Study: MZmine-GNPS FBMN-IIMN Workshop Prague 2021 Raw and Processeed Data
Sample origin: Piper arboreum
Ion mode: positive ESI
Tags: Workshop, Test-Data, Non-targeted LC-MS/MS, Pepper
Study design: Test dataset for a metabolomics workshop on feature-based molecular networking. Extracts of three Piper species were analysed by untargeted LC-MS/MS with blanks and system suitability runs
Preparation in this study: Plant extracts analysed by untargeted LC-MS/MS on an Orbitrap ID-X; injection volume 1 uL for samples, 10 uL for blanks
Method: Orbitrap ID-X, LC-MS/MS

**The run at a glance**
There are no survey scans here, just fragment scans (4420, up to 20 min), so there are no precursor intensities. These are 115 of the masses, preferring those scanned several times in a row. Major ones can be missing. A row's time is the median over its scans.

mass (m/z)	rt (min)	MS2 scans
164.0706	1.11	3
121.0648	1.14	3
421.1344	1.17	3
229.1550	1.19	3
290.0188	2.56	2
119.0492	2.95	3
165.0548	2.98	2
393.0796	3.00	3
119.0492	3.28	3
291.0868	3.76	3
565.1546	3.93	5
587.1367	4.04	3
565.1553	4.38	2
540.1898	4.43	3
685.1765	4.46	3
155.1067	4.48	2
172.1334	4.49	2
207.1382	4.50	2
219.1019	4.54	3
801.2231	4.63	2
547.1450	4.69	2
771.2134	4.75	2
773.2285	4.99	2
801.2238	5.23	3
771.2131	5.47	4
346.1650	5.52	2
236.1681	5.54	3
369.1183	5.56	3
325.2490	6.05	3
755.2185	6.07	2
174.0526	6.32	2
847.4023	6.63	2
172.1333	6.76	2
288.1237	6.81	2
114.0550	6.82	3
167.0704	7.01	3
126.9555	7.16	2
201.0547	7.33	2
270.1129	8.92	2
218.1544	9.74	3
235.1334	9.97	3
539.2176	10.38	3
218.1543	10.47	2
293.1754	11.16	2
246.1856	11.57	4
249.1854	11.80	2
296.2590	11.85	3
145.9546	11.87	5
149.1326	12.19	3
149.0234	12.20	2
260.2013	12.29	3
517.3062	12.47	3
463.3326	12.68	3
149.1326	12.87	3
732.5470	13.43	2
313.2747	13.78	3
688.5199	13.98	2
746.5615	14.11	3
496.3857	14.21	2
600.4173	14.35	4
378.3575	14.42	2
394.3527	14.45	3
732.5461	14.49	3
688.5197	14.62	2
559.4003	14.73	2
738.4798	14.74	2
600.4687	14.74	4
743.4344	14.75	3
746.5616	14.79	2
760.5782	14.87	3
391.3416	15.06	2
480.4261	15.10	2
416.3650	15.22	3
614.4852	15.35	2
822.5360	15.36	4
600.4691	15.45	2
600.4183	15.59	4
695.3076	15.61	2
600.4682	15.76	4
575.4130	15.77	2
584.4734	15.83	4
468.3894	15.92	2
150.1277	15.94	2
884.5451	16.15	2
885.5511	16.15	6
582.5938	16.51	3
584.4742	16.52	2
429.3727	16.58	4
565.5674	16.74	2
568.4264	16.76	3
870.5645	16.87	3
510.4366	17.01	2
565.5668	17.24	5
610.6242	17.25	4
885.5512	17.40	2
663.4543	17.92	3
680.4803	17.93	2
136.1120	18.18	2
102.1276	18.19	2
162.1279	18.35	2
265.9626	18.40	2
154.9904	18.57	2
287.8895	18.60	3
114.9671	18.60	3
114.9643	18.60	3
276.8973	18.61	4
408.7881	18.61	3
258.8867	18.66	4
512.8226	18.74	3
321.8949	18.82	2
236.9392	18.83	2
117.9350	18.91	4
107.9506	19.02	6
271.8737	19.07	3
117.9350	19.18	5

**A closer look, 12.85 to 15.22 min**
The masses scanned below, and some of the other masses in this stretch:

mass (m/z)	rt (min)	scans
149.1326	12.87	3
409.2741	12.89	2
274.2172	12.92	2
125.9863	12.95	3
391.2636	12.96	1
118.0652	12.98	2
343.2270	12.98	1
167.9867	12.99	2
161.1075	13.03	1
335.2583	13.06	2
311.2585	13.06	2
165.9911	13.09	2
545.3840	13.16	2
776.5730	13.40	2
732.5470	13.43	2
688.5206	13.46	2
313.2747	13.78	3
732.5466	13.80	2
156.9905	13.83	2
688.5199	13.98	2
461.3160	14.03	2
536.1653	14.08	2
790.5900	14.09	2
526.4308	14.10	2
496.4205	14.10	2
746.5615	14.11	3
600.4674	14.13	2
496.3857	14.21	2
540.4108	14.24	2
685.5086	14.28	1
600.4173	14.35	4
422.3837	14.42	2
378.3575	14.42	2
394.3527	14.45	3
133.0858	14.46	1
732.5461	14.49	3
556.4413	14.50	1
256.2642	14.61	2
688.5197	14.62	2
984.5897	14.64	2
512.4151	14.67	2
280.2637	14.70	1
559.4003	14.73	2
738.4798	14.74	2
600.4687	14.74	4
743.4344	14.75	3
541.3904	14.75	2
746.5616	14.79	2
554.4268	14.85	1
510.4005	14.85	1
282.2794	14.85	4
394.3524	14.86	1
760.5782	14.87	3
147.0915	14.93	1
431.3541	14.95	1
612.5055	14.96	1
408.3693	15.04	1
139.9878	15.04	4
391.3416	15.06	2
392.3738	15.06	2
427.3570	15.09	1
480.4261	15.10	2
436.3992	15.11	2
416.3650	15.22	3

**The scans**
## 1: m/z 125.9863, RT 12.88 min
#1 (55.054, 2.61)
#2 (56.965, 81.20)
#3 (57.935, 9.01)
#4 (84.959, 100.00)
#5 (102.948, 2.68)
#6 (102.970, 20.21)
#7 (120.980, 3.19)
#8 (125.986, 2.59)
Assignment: Likely calcium adduct ion: CaC3H4NO2+.

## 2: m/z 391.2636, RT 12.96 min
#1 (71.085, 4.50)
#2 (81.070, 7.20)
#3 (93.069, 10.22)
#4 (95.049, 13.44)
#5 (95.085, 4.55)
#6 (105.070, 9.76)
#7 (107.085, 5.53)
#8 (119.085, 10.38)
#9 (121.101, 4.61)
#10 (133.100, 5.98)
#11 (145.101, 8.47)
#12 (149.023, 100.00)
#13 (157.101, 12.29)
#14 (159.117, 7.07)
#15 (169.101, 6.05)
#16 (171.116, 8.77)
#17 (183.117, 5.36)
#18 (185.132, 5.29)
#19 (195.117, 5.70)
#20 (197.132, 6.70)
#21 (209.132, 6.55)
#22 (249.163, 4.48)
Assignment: Ion formula C27H35O2+; adduct and structure open. This ion alone may not settle the call. Much of the strong signal is not assigned to this ion.

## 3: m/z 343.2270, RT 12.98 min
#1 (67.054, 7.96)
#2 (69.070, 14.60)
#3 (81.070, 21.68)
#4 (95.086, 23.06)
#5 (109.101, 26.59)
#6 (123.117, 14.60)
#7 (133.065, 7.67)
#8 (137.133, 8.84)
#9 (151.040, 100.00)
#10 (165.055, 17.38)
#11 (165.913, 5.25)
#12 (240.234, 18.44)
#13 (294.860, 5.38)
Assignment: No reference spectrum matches. No formula scored well. Low-mass fragments fit 109.101 C8H13+, 95.086 C7H11+, 81.070 C6H9+, 69.070 C5H9+, 67.054 C5H7+.

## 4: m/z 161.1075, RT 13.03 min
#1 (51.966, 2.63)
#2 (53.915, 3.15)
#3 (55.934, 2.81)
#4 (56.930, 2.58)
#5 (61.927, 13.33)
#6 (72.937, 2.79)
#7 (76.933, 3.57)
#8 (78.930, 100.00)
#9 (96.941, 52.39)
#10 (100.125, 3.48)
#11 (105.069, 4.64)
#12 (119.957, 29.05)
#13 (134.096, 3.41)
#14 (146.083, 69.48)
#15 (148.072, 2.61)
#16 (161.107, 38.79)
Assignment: Ion C10H13N2+, likely [M+H]+ of C10H12N2; structure open. Much of the strong signal is not assigned to this ion.

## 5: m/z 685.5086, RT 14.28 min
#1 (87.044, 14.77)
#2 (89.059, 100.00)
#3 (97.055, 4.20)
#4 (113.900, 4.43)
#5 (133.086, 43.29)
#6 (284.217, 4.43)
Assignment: Best ion formula, uncertain: C35H73O12+. This ion alone may not settle the call.
Assigned peaks:
  87.044 C4H7O2+
  89.059 C4H9O2+
  133.086 C6H13O3+

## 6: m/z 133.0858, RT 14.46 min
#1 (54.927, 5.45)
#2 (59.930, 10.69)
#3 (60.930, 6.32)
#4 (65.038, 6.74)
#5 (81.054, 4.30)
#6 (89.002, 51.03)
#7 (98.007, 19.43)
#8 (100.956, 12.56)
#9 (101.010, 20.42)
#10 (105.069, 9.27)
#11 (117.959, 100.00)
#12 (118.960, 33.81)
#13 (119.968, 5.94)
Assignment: Best ion formula, uncertain: C6H13O3+. May be an in-source fragment. Much of the strong signal is not assigned to this ion.

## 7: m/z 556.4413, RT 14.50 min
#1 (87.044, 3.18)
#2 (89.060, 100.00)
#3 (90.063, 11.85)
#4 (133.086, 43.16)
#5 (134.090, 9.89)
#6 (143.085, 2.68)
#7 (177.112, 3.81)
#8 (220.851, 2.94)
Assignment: Tentatively Octaethylene glycol monododecyl ether, CCCCCCCCCCCCOCCOCCOCCOCCOCCOCCOCCOCCO or a related isomer (C28H58O9, [M+NH4]+). Likely class: Organooxygen compounds.
Candidates for C28H58O9 [M+NH4]+, with the chance of each:
  Octaethylene glycol monododecyl ether, CCCCCCCCCCCCOCCOCCOCCOCCOCCOCCOCCOCCO, p=0.41
  none of these, p=0.59
Assigned peaks:
  89.060 C4H9O2+
  133.086 C6H13O3+

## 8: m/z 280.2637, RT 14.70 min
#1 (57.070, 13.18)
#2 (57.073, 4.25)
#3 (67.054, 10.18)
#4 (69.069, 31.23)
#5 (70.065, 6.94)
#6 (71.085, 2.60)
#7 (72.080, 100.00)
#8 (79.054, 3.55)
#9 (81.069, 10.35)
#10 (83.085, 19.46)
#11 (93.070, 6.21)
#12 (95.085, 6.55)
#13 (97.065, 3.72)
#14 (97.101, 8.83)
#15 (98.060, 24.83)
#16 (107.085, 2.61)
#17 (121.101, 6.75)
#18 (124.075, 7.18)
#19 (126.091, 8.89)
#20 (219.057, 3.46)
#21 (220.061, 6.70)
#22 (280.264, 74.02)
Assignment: Ion C18H34NO+, likely [M+H]+ of C18H33NO; structure open. Likely class: Pyrrolidines.
Assigned peaks:
  57.070 C4H9+
  67.054 C5H7+
  69.069 C5H9+
  70.065 C4H8N+
  72.080 C4H10N+
  81.069 C6H9+
  83.085 C6H11+
  93.070 C7H9+
  95.085 C7H11+
  97.101 C7H13+
  98.060 C5H8NO+
  121.101 C9H13+
  124.075 C7H10NO+
  126.091 C7H12NO+
  280.264 C18H34NO+ precursor

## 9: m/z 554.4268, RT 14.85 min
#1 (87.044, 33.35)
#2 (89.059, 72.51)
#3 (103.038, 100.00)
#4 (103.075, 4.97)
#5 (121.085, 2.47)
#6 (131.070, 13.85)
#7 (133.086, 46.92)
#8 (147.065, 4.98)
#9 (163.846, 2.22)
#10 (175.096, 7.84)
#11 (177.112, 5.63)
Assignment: Ion C28H60NO9+, likely [M+NH4]+ of C28H56O9; structure open.
Candidates for C28H56O9 [M+NH4]+, with the chance of each:
  CCCCCCCCCCOCCOCCOCCOCCOCCOCCOCC(=O)OC(C)(C)C, p=0.13
  CCCCCCCCCCCCCCOCCOCCOCCOCCOCCOCCOCC(=O)O, p=0.06
  CCCCCCCCCCCCCCOC(=O)COCCOCCOCCOCCOCCOCCO (in silico), p=0.05
  CCCCCCCCCCCCOCCOCCOCCOCCOCCOCCOCC(=O)OCC (in silico), p=0.04
  none of these, p=0.72
Assigned peaks:
  87.044 C4H7O2+
  89.059 C4H9O2+
  103.038 C4H7O3+
  103.075 C5H11O2+
  131.070 C6H11O3+
  133.086 C6H13O3+
  147.065 C6H11O4+
  175.096 C8H15O4+
  177.112 C8H17O4+

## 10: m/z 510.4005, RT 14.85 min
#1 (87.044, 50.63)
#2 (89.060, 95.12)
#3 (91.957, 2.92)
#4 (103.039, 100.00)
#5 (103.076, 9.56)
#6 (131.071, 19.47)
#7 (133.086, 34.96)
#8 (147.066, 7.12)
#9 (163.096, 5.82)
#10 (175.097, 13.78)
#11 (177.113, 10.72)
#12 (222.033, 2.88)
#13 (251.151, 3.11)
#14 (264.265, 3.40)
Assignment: Ion C26H56NO8+, likely [M+NH4]+ of C26H52O8; structure open.
Assigned peaks:
  87.044 C4H7O2+
  89.060 C4H9O2+
  103.039 C4H7O3+
  103.076 C5H11O2+
  131.071 C6H11O3+
  133.086 C6H13O3+
  163.096 C7H15O4+

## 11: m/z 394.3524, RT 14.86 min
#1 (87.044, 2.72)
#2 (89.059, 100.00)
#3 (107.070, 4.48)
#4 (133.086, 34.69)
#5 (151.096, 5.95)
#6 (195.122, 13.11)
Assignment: Ion C21H48NO5+, likely [M+NH4]+ of C21H44O5; structure open. Likely class: Organooxygen compounds.
Candidates for C21H44O5 [M+NH4]+, with the chance of each:
  2-[2-[2-(2-tridecoxyethoxy)ethoxy]ethoxy]ethanol, CCCCCCCCCCCCCOCCOCCOCCOCCO, p=0.13
  2-[2-[2-(2-tridecan-7-yloxyethoxy)ethoxy]ethoxy]ethanol, CCCCCCC(CCCCCC)OCCOCCOCCOCCO, p=0.06
  CCCCCCCCCCCC(C)OCCOCCOCCOCCO (in silico), p=0.04
  none of these, p=0.77
Assigned peaks:
  107.070 C4H11O3+
  151.096 C6H15O4+
  195.122 C8H19O5+

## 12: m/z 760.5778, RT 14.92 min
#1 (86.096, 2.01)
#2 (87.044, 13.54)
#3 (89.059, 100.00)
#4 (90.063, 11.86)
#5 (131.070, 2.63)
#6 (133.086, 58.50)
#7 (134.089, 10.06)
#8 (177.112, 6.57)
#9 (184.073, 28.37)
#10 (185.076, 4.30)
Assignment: Tentatively CCCCCCCCCCCCCCOCCOCCOCCOCCOCCOCCOCCOCCOCCOCCOCCOCCO or a related isomer (C38H78O13, [M+NH4]+). Likely class: Organooxygen compounds.
Assigned peaks:
  87.044 C4H7O2+
  89.059 C4H9O2+
  133.086 C6H13O3+
  177.112 C8H17O4+

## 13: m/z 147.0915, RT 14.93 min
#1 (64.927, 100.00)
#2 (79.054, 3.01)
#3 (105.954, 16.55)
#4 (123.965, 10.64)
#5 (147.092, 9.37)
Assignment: Best ion formula, uncertain: C9H11N2+. This spectrum alone may not be enough to confirm it. Much of the strong signal is not assigned to this ion.

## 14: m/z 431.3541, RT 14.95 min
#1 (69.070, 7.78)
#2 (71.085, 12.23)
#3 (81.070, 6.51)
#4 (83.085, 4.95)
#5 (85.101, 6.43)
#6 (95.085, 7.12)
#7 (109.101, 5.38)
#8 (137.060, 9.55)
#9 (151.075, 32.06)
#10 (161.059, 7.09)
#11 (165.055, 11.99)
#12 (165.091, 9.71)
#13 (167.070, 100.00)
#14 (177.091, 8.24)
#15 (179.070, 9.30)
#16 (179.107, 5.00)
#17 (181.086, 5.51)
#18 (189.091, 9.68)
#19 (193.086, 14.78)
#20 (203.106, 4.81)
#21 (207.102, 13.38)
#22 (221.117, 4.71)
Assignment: Ion C28H47O3+, likely [M+H]+ of C28H46O3; structure open.
Candidates for C28H46O3 [M+H]+, with the chance of each:
  CC(=CCC1=C(O)C(C)=C(C)C(=O)C1=O)CCCC(C)CCCC(C)CCCC(C)C, p=0.25
  CC1=C(C)C2=C(CCC(C)(CCCC(C)CCCC(C)CCCC(C)C)O2)C(=O)C1=O, p=0.19
  2-hexadecyl-2,7,8-trimethyl-3,4-dihydrochromene-5,6-dione, CCCCCCCCCCCCCCCCC1(C)CCC2=C(O1)C(C)=C(C)C(=O)C2=O, p=0.03
  none of these, p=0.53
Assigned peaks:
  69.070 C5H9+
  71.085 C5H11+
  81.070 C6H9+
  83.085 C6H11+
  85.101 C6H13+
  95.085 C7H11+
  109.101 C8H13+
  137.060 C8H9O2+
  151.075 C9H11O2+
  161.059 C10H9O2+
  165.055 C9H9O3+
  165.091 C10H13O2+
  167.070 C9H11O3+
  177.091 C11H13O2+
  179.070 C10H11O3+
  179.107 C11H15O2+
  181.086 C10H13O3+
  189.091 C12H13O2+
  193.086 C11H13O3+
  203.106 C13H15O2+
  207.102 C12H15O3+
  221.117 C13H17O3+

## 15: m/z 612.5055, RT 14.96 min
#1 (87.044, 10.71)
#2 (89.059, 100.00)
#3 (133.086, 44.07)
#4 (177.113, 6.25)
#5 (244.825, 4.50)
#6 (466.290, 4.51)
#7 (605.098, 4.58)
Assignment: Tentatively CCCCCCCCCCCCCCCCOCCOCCOCCOCCOCCOCCOCCOCCO or a related isomer (C32H66O9, [M+NH4]+). Likely class: Organooxygen compounds.
Assigned peaks:
  87.044 C4H7O2+

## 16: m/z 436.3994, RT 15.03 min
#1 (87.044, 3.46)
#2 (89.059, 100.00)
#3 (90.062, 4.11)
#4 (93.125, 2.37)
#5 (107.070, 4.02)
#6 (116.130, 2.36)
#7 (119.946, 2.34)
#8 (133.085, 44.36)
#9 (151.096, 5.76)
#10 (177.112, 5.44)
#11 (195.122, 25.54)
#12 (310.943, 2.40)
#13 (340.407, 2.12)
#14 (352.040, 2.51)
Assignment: Ion C24H54NO5+, likely [M+NH4]+ of C24H50O5; structure open. Likely class: Organooxygen compounds.
Candidates for C24H50O5 [M+NH4]+, with the chance of each:
  2-[2-[2-(2-hexadecoxyethoxy)ethoxy]ethoxy]ethanol, CCCCCCCCCCCCCCCCOCCOCCOCCOCCO, p=0.51
  none of these, p=0.49
Assigned peaks:
  107.070 C4H11O3+
  151.096 C6H15O4+
  195.122 C8H19O5+

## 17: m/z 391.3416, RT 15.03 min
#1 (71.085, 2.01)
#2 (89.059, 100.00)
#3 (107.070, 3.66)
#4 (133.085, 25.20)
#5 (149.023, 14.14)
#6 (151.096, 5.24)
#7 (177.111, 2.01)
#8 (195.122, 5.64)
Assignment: [M+H]+ of C22H46O5; probably 2-[2-[2-(2-tetradecoxyethoxy)ethoxy]ethoxy]ethanol, CCCCCCCCCCCCCCOCCOCCOCCOCCO or a near isomer.
Assigned peaks:
  151.096 C6H15O4+
  195.122 C8H19O5+

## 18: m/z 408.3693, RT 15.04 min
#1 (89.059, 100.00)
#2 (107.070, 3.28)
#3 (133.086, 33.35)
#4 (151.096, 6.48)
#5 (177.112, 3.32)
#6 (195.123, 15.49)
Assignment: Elutes with scan 17, and the two masses fit one molecule, C22H46O5, as [M+H]+ there and [M+NH4]+ here. That would make the ion C22H50NO5+.
Candidates for C22H46O5 [M+NH4]+, with the chance of each:
  2-[2-[2-(2-tetradecoxyethoxy)ethoxy]ethoxy]ethanol, CCCCCCCCCCCCCCOCCOCCOCCOCCO, p=0.58
  none of these, p=0.42
Assigned peaks:
  151.096 C6H15O4+
  195.123 C8H19O5+

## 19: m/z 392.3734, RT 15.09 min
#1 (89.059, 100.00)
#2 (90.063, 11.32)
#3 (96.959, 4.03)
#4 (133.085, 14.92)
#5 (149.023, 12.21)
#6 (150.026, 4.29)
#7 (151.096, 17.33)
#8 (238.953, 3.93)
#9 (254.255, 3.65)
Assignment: Tentatively 2-[2-(2-hexadecoxyethoxy)ethoxy]ethanol, CCCCCCCCCCCCCCCCOCCOCCOCCO or a related isomer (C22H46O4, [M+NH4]+).
Assigned peaks:
  151.096 C6H15O4+

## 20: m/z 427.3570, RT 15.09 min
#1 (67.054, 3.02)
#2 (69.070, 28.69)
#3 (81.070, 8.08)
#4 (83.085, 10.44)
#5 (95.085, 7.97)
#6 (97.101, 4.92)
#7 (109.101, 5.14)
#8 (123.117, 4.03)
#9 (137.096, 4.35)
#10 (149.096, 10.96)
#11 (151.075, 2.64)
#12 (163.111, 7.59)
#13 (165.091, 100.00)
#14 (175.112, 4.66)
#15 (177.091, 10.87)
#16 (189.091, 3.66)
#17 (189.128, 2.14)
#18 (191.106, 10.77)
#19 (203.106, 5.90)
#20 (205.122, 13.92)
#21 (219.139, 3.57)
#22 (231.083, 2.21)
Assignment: Tentatively CC(C)=CCCC(C)=CCCC(C)CCCC1(C)CCc2c(C)c(O)c(C)c(C)c2O1 or a related isomer (C29H46O2, [M+H]+). Likely class: Prenol lipids.
Candidates for C29H46O2 [M+H]+, with the chance of each:
  CC(C)=CCCC(C)=CCCC(C)CCCC1(C)CCc2c(C)c(O)c(C)c(C)c2O1, p=0.30
  none of these, p=0.70
Assigned peaks:
  69.070 C5H9+
  81.070 C6H9+
  83.085 C6H11+
  95.085 C7H11+
  97.101 C7H13+
  109.101 C8H13+
  123.117 C9H15+
  137.096 C9H13O+
  149.096 C10H13O+
  163.111 C11H15O+
  165.091 C10H13O2+
  175.112 C12H15O+
  177.091 C11H13O2+
  191.106 C12H15O2+
  203.106 C13H15O2+
  205.122 C13H17O2+

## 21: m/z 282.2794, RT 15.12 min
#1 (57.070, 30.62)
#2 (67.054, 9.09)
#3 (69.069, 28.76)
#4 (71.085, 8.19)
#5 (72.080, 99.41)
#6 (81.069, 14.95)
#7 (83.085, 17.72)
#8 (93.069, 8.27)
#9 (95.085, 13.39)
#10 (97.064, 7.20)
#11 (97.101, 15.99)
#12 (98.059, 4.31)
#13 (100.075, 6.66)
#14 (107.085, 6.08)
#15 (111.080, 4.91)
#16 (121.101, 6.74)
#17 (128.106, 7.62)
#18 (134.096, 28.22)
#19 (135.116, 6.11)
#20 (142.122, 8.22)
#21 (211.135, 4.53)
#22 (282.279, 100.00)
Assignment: Ion C18H36NO+, likely [M+H]+ of C18H35NO; structure open.
Candidates for C18H35NO [M+H]+, with the chance of each:
  1-pyrrolidin-1-yltetradecan-1-one, CCCCCCCCCCCCCC(=O)N1CCCC1, p=0.10
  none of these, p=0.90
Assigned peaks:
  57.070 C4H9+
  67.054 C5H7+
  69.069 C5H9+
  71.085 C5H11+
  72.080 C4H10N+
  81.069 C6H9+
  83.085 C6H11+
  93.069 C7H9+
  95.085 C7H11+
  97.064 C6H9O+
  97.101 C7H13+
  98.059 C5H8NO+
  100.075 C5H10NO+
  107.085 C8H11+
  111.080 C7H11O+
  121.101 C9H13+
  128.106 C7H14NO+
  135.116 C10H15+
  142.122 C8H16NO+
  282.279 C18H36NO+ precursor

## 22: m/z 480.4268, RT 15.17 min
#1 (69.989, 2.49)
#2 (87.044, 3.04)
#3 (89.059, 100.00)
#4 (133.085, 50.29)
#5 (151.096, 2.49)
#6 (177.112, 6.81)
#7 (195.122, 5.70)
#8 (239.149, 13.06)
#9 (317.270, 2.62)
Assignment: Tentatively 2-[2-[2-[2-(2-hexadecoxyethoxy)ethoxy]ethoxy]ethoxy]ethanol, CCCCCCCCCCCCCCCCOCCOCCOCCOCCOCCO or a related isomer (C26H54O6, [M+NH4]+). Likely class: Organooxygen compounds.
Assigned peaks:
  195.122 C8H19O5+
  239.149 C10H23O6+

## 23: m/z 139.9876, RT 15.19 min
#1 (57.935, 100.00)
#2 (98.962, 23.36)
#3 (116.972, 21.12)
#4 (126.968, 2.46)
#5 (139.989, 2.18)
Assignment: Reads as inorganic or metal-containing ion.

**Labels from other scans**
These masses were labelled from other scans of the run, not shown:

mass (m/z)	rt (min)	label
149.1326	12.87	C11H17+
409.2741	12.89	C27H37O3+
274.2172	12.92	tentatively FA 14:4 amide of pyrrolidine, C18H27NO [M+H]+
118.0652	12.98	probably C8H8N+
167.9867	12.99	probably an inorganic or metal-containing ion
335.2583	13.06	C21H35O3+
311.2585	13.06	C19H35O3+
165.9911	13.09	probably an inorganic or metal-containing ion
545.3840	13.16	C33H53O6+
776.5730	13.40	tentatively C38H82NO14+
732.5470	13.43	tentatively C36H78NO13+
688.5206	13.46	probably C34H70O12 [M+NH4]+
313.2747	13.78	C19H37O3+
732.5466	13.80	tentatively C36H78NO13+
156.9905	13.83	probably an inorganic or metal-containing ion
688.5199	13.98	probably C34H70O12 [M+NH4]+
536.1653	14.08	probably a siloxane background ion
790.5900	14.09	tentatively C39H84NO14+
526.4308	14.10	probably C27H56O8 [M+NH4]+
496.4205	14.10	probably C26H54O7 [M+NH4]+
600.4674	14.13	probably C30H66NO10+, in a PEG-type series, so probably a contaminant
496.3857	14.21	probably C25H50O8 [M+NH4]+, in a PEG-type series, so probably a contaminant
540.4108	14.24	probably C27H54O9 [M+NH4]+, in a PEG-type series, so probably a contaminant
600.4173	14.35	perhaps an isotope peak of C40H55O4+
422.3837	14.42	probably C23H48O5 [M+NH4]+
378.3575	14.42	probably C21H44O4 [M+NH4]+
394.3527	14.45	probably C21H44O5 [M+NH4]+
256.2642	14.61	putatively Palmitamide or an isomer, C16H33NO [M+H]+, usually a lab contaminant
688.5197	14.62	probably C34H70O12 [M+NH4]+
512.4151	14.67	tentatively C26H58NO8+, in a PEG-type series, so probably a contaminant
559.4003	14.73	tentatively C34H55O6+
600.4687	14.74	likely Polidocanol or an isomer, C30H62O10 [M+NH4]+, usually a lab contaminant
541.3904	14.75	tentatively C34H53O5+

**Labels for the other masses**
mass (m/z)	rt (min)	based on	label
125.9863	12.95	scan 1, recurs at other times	probably a calcium adduct ion (perhaps background, or a peak's tail)
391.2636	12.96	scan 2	probably C27H35O2+ (the spectrum may be mixed)
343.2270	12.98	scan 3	unknown
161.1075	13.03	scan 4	probably C10H12N2 [M+H]+ (the spectrum may be mixed)
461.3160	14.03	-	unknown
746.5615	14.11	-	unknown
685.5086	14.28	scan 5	tentatively C35H73O12+
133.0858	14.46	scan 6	tentatively C6H13O3+ (the spectrum may be mixed)
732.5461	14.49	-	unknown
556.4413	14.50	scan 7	tentatively Octaethylene glycol monododecyl ether or an isomer, C28H58O9 [M+NH4]+, usually a lab contaminant
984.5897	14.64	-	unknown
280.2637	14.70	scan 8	probably C18H33NO [M+H]+
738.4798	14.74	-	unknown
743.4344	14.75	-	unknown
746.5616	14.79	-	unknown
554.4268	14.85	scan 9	probably C28H56O9 [M+NH4]+
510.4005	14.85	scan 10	probably C26H52O8 [M+NH4]+
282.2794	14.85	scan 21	probably C18H35NO [M+H]+
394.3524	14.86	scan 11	probably C21H44O5 [M+NH4]+
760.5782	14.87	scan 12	tentatively CCCCCCCCCCCCCCOCCOCCOCCOCCOCCOCCOCCOCCOCCOCCOCCOCCO or an isomer, C38H78O13 [M+NH4]+, usually a lab contaminant
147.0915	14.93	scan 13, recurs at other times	tentatively C9H11N2+ (the spectrum may be mixed) (perhaps background, or a peak's tail)
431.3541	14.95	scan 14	probably C28H46O3 [M+H]+
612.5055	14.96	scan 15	tentatively CCCCCCCCCCCCCCCCOCCOCCOCCOCCOCCOCCOCCOCCO or an isomer, C32H66O9 [M+NH4]+, usually a lab contaminant
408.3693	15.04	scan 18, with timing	probably [M+NH4]+ of the molecule that gives 391.3416 (C22H46O5), usually a lab contaminant
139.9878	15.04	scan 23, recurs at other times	probably an inorganic or metal-containing ion (perhaps background, or a peak's tail)
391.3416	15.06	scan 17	likely 2-[2-[2-(2-tetradecoxyethoxy)ethoxy]ethoxy]ethanol or an isomer, C22H46O5 [M+H]+, usually a lab contaminant
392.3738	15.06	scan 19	tentatively 2-[2-(2-hexadecoxyethoxy)ethoxy]ethanol or an isomer, C22H46O4 [M+NH4]+, usually a lab contaminant
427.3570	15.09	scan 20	tentatively CC(C)=CCCC(C)=CCCC(C)CCCC1(C)CCc2c(C)c(O)c(C)c(C)c2O1 or an isomer, C29H46O2 [M+H]+
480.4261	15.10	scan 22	tentatively 2-[2-[2-[2-(2-hexadecoxyethoxy)ethoxy]ethoxy]ethoxy]ethanol or an isomer, C26H54O6 [M+NH4]+, usually a lab contaminant
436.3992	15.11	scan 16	probably C24H50O5 [M+NH4]+
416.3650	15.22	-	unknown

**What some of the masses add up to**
- At 15.06 min, 2 masses probably come from one molecule, likely 2-[2-[2-(2-tetradecoxyethoxy)ethoxy]ethoxy]ethanol or an isomer (C22H46O5), usually a lab contaminant: 391.3416 [M+H]+ and 408.3693 [M+NH4]+.